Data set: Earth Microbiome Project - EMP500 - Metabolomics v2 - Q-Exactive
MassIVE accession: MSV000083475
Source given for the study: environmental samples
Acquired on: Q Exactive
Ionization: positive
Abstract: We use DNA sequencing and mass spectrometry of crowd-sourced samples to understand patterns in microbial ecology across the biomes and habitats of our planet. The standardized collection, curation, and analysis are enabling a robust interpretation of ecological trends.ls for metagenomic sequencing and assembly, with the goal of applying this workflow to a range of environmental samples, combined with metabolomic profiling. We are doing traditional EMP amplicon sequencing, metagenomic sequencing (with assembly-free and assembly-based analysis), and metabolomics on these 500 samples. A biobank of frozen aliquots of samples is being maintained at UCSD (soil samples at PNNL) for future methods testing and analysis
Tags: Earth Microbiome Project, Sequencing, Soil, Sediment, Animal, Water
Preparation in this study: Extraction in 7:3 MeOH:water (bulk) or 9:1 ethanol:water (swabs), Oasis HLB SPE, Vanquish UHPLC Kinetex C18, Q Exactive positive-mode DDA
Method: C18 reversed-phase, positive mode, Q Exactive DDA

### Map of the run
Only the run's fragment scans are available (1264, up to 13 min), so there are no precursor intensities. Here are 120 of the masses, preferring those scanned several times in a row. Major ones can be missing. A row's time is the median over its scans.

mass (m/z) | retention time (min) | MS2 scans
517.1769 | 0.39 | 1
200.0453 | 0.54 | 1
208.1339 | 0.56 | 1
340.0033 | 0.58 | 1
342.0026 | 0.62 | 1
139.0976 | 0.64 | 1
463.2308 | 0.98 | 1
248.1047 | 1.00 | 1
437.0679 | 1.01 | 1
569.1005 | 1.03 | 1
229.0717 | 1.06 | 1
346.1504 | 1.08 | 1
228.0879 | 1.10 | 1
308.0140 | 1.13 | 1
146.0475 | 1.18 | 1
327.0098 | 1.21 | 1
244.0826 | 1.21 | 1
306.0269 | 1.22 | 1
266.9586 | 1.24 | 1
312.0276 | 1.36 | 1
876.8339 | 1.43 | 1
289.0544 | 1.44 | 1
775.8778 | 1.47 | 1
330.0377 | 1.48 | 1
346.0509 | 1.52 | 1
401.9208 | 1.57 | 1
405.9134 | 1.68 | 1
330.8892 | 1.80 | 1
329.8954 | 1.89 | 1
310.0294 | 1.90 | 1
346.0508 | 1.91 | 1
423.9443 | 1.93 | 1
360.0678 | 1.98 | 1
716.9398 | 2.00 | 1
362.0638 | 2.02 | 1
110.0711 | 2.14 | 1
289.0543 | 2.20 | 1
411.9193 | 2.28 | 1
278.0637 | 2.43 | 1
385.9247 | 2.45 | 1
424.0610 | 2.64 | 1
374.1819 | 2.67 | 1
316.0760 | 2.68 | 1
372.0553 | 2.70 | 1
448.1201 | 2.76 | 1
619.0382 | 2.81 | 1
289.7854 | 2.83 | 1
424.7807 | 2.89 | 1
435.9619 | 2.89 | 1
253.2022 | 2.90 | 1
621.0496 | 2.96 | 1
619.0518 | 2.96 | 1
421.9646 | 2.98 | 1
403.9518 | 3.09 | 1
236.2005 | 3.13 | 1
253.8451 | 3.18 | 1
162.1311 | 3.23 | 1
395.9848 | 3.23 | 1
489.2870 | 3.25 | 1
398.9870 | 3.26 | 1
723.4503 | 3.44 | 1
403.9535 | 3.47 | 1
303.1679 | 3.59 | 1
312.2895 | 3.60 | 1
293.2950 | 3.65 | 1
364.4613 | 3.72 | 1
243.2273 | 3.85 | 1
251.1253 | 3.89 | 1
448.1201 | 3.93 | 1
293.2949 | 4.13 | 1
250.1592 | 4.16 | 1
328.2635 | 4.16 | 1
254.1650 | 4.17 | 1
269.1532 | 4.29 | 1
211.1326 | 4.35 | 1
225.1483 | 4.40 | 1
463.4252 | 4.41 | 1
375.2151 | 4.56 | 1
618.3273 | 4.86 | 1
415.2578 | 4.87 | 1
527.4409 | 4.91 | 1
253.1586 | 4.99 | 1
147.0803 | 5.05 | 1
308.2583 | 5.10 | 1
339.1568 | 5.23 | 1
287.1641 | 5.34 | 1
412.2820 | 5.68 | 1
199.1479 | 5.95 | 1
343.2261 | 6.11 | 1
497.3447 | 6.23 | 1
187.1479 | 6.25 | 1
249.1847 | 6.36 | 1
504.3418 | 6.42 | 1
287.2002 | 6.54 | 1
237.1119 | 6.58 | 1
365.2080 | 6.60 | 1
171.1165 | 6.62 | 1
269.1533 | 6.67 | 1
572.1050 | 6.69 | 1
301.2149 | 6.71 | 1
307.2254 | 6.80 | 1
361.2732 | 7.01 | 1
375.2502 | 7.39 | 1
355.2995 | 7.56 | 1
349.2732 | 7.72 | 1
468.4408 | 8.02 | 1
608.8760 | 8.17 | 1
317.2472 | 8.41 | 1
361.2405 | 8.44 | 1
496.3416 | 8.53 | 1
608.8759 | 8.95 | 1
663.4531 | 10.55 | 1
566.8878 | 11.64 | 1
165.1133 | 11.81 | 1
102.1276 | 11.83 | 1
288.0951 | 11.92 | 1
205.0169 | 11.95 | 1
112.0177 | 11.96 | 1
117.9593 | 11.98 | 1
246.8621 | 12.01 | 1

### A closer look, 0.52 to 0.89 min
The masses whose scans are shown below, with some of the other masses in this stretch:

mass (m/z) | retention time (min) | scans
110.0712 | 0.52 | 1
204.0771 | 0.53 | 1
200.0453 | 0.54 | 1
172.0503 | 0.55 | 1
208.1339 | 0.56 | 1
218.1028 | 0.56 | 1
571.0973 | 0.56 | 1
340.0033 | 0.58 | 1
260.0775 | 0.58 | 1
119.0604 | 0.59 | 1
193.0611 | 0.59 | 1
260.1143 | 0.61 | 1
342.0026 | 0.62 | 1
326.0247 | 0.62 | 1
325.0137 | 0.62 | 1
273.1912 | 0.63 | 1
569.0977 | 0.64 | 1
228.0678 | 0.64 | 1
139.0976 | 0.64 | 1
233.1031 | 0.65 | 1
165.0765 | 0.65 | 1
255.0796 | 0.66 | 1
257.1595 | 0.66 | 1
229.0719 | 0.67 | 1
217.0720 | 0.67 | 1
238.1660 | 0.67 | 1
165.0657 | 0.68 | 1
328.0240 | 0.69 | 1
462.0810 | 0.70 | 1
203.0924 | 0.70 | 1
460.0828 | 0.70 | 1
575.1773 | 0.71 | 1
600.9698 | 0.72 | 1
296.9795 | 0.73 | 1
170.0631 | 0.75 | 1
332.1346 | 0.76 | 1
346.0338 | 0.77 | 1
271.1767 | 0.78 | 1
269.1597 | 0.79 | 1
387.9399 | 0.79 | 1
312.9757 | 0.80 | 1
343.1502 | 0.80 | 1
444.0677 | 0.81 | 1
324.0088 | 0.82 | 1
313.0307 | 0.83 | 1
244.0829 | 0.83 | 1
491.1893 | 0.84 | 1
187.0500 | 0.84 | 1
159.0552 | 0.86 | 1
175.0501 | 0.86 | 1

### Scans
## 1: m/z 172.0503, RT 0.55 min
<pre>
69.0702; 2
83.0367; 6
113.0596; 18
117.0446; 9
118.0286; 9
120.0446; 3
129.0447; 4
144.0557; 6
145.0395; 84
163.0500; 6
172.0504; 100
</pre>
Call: The ion is C9H6N3O+.

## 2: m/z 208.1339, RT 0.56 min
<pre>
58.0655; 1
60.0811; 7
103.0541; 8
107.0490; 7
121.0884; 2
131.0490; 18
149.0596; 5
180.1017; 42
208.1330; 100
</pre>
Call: The ion is C12H18NO2+.

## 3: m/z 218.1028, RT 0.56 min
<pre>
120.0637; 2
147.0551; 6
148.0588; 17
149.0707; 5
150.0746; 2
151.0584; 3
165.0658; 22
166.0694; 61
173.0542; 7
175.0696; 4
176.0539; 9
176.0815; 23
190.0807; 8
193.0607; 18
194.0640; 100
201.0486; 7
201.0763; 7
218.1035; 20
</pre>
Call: Tentative composition C9H16NO5+. A better scan would help confirm this. Some main peaks are unassigned, so the spectrum may be mixed.

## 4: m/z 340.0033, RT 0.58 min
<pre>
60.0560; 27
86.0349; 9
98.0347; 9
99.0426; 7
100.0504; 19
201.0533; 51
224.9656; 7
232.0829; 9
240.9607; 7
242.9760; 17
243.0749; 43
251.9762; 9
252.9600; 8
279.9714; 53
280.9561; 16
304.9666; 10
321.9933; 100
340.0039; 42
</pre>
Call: C11H11BrN5O3+; most likely C11H10BrN5O3 as [M+H]+. No structure assigned.

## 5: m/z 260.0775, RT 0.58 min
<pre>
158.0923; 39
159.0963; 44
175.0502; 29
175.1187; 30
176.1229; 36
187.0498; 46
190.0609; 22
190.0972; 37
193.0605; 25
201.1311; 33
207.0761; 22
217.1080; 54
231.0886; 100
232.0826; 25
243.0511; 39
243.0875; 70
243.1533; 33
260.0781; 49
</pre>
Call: Mass differences fit NH3 to 243.0511, CO to 232.0826. Fragments with one fitting formula: 158.0923 C6H12N3O2+. Formula: undetermined. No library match.

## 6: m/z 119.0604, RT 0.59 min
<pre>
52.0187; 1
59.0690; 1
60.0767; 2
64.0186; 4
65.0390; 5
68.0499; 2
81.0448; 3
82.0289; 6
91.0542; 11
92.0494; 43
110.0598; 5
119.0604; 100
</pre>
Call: C7H7N2+; most likely C7H6N2 as [M+H]+. No structure assigned.
Candidates for C7H6N2 [M+H]+, with the chance of each: 7-Azaindole, c1cnc2[nH]ccc2c1: 0.14; Indazole, c1ccc2[nH]ncc2c1: 0.08; something else: 0.78

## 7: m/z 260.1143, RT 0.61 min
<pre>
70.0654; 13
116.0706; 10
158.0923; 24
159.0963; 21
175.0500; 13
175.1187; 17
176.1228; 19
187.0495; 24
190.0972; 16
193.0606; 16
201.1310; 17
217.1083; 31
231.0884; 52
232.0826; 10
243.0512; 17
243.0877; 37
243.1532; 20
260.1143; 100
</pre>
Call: Mass differences fit NH3 to 243.0877, C2H4 to 232.0826, HNCO to 217.1083. Tentative composition C12H14N5O2+.

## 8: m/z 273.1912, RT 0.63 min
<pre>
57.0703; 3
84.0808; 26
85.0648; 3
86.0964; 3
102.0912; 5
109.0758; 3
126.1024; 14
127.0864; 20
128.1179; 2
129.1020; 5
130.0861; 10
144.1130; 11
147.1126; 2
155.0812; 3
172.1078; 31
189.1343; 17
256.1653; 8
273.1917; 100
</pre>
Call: Level 3: related to the [M+H]+ ion of Arg-C5:0, CCCCC(=O)NC(CCCNC(=N)N)C(=O)O, with +CH2 (+14.0157 Da). That gives C12H24N4O3 ([M+H]+). Probably one more CH2 (methylated form or homolog); the site is not known. The formula is firmer than the structure.

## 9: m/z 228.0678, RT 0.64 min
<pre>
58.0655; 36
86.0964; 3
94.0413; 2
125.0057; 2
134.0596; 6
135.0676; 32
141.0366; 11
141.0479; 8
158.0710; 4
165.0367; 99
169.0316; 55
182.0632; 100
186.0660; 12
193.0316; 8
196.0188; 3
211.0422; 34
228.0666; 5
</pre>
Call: Mass differences fit NH3 to 211.0422, CH2O2 to 182.0632. Fragments with one fitting formula: 58.0655 C3H8N+. Formula: undetermined. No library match.

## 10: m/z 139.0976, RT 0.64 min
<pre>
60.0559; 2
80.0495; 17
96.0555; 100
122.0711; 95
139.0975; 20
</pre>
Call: C6H11N4+; most likely C6H10N4 as [M+H]+. No structure assigned.

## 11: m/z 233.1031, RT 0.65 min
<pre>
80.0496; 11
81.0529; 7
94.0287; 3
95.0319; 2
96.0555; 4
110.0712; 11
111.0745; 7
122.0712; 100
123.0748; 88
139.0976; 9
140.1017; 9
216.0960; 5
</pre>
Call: C11H13N4O2+; most likely C11H12N4O2 as [M+H]+. No structure assigned.

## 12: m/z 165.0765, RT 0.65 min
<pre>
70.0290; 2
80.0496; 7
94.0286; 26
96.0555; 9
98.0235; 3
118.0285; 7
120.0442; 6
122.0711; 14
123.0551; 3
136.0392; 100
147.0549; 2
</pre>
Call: Mass differences fit HNCO to 122.0711. Fragments with one fitting formula: 122.0711 C6H8N3+, 96.0555 C4H6N3+, 94.0286 C5H4NO+, 80.0496 C5H6N+. Formula: undetermined. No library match.

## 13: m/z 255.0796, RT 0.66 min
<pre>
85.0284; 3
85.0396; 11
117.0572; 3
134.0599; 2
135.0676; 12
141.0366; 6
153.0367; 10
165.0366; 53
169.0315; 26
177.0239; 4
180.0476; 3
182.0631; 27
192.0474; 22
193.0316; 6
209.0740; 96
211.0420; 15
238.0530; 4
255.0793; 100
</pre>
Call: C11H15N2O3S+; most likely C11H14N2O3S as [M+H]+. No structure assigned. Likely class: Carboxylic acids and derivatives.
Candidates for C11H14N2O3S [M+H]+, with the chance of each: CSc1cc(CC(N=CN)C(=O)O)ccc1O (in silico): 0.11; something else: 0.89

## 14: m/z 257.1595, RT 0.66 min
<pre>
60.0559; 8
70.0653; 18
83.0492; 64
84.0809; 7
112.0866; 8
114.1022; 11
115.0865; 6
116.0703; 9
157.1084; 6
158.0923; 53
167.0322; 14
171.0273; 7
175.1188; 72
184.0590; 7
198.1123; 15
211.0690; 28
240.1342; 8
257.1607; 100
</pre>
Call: C11H21N4O3+; most likely C11H20N4O3 as [M+H]+. No structure assigned. Likely class: Carboxylic acids and derivatives.

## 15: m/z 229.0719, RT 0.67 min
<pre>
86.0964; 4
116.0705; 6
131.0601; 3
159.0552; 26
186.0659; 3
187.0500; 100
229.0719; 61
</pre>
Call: C11H9N4O2+; most likely C11H8N4O2 as [M+H]+. No structure assigned.

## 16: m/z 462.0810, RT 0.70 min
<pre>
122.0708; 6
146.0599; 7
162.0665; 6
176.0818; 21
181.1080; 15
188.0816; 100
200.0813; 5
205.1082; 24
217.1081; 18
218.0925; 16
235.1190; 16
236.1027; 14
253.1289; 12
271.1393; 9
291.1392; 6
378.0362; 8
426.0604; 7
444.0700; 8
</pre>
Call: Fragments with one fitting formula: 122.0708 C6H8N3+. Ranked ion formulas (unconfirmed): C19H17ClN5O7+ 0.20; C20H21ClN5O2S2+ 0.18. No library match.

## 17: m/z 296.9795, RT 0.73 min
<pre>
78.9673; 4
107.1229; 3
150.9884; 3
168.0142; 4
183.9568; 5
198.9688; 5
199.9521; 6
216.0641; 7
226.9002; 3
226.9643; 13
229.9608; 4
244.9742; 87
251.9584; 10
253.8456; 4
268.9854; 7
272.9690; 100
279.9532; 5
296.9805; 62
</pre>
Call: Likely inorganic or metal-containing ion.

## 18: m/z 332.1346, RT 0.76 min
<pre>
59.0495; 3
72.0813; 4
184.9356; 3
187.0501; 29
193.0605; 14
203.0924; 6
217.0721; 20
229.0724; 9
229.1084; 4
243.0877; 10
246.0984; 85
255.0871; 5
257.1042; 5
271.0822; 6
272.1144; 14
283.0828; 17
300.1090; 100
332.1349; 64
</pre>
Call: Mass differences fit CH4O to 300.1090, C2H4O2 to 272.1144. Formula: undetermined. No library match.

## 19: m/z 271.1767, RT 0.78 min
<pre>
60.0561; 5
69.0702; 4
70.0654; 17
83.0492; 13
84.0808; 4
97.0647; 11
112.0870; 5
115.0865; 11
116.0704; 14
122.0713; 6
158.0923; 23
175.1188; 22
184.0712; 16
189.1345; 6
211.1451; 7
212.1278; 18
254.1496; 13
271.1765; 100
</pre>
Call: [M+H]+ of C12H22N4O3; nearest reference CCCC=CC(=O)NC(CCCNC(=N)N)C(=O)O, or a close isomer.

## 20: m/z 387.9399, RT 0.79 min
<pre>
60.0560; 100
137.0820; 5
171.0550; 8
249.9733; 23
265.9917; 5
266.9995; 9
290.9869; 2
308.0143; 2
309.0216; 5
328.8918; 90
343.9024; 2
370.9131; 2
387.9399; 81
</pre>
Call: C11H12Br2N5O+; most likely C11H11Br2N5O as [M+H]+. No structure assigned. Likely class: Carboxylic acids and derivatives.
Candidates for C11H11Br2N5O [M+H]+, with the chance of each: cylindradine A, NC1=NC2c3[nH]c(Br)c(Br)c3C(=O)N3CCCC23N1: 0.17; Dibromoisophakellin, N=C1NC2c3c([nH]c(Br)c3Br)C(=O)N3CCCC23N1: 0.13; Dibromophakellin - CASMI2016 Category 1 - Challenge 6, NC1=NC2n3c(cc(Br)c3Br)C(=O)N3CCCC23N1: 0.06; something else: 0.64

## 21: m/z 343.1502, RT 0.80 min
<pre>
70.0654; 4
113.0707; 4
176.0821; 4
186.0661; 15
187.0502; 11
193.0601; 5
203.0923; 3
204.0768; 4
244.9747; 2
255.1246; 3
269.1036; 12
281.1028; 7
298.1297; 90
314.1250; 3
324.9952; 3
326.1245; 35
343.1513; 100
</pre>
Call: Mass differences fit NH3 to 326.1245, CH3NO to 298.1297. Ranked ion formulas (unconfirmed): C16H27N2O2S2+ 0.72. Top candidate: [M+H]+ of C16H26N2O2S2. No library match.

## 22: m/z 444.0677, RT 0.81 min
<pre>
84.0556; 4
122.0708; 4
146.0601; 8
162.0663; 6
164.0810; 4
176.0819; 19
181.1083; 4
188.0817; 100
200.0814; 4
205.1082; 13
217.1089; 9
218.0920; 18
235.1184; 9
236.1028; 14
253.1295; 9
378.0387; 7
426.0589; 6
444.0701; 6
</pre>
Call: Formula: undetermined. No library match.

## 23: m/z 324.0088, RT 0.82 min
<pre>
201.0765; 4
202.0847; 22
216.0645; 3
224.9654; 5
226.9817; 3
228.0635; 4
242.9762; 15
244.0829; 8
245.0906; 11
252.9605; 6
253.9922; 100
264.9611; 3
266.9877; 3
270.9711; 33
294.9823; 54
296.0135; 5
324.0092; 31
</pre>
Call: C11H11BrN5O2+; most likely C11H10BrN5O2 as [M+H]+. No structure assigned.
Candidates for C11H10BrN5O2 [M+H]+, with the chance of each: 10Z-Hymenialdisine, NC1=NC(=O)C(=C2CCNC(=O)c3[nH]c(Br)cc32)N1: 0.29; Nc1nc(O)c(C2=CCNC(=O)c3[nH]cc(Br)c32)[nH]1: 0.12; something else: 0.59

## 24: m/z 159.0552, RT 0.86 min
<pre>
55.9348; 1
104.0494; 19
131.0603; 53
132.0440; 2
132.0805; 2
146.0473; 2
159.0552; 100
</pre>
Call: The ion is C9H7N2O+.

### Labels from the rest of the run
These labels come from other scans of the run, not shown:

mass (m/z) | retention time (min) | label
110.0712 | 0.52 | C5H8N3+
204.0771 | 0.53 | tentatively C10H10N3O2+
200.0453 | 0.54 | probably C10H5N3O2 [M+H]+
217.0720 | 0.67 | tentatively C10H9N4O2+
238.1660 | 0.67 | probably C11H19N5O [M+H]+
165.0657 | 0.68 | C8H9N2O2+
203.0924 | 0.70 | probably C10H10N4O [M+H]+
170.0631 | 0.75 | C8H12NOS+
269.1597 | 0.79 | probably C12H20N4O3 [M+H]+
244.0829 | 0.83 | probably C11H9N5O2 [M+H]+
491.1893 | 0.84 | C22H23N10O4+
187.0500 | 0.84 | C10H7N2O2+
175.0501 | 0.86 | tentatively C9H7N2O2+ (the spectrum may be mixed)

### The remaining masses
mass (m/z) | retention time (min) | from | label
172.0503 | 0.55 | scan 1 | C9H6N3O+
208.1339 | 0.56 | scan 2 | C12H18NO2+
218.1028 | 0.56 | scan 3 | tentatively C9H16NO5+ (the spectrum may be mixed)
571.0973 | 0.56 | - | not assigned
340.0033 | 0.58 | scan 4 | probably C11H10BrN5O3 [M+H]+
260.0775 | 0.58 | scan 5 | not assigned
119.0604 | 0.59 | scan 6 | probably C7H6N2 [M+H]+
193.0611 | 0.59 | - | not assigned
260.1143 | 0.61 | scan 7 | tentatively C12H14N5O2+
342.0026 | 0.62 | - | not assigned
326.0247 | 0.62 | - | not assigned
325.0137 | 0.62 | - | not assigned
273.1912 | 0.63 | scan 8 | probably C12H24N4O3 [M+H]+
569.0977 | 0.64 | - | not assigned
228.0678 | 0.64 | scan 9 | not assigned
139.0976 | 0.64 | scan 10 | probably C6H10N4 [M+H]+
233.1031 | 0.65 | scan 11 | probably C11H12N4O2 [M+H]+
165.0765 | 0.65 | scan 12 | not assigned
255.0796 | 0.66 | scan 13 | probably C11H14N2O3S [M+H]+
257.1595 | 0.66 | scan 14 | probably C11H20N4O3 [M+H]+
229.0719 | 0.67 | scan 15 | probably C11H8N4O2 [M+H]+
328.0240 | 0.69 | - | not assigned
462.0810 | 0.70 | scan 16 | not assigned
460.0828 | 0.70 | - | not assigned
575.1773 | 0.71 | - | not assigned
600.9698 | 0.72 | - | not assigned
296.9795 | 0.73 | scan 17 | probably an inorganic or metal-containing ion
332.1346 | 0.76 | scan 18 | not assigned
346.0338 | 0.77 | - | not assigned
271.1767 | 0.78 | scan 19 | tentatively CCCC=CC(=O)NC(CCCNC(=N)N)C(=O)O or an isomer, C12H22N4O3 [M+H]+
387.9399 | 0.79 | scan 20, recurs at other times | probably C11H11Br2N5O [M+H]+ (perhaps background, or a peak's tail)
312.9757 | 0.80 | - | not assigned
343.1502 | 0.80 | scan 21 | not assigned
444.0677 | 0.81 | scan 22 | not assigned
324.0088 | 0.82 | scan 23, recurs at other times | probably C11H10BrN5O2 [M+H]+ (perhaps background, or a peak's tail)
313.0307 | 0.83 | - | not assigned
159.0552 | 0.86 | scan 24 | C9H7N2O+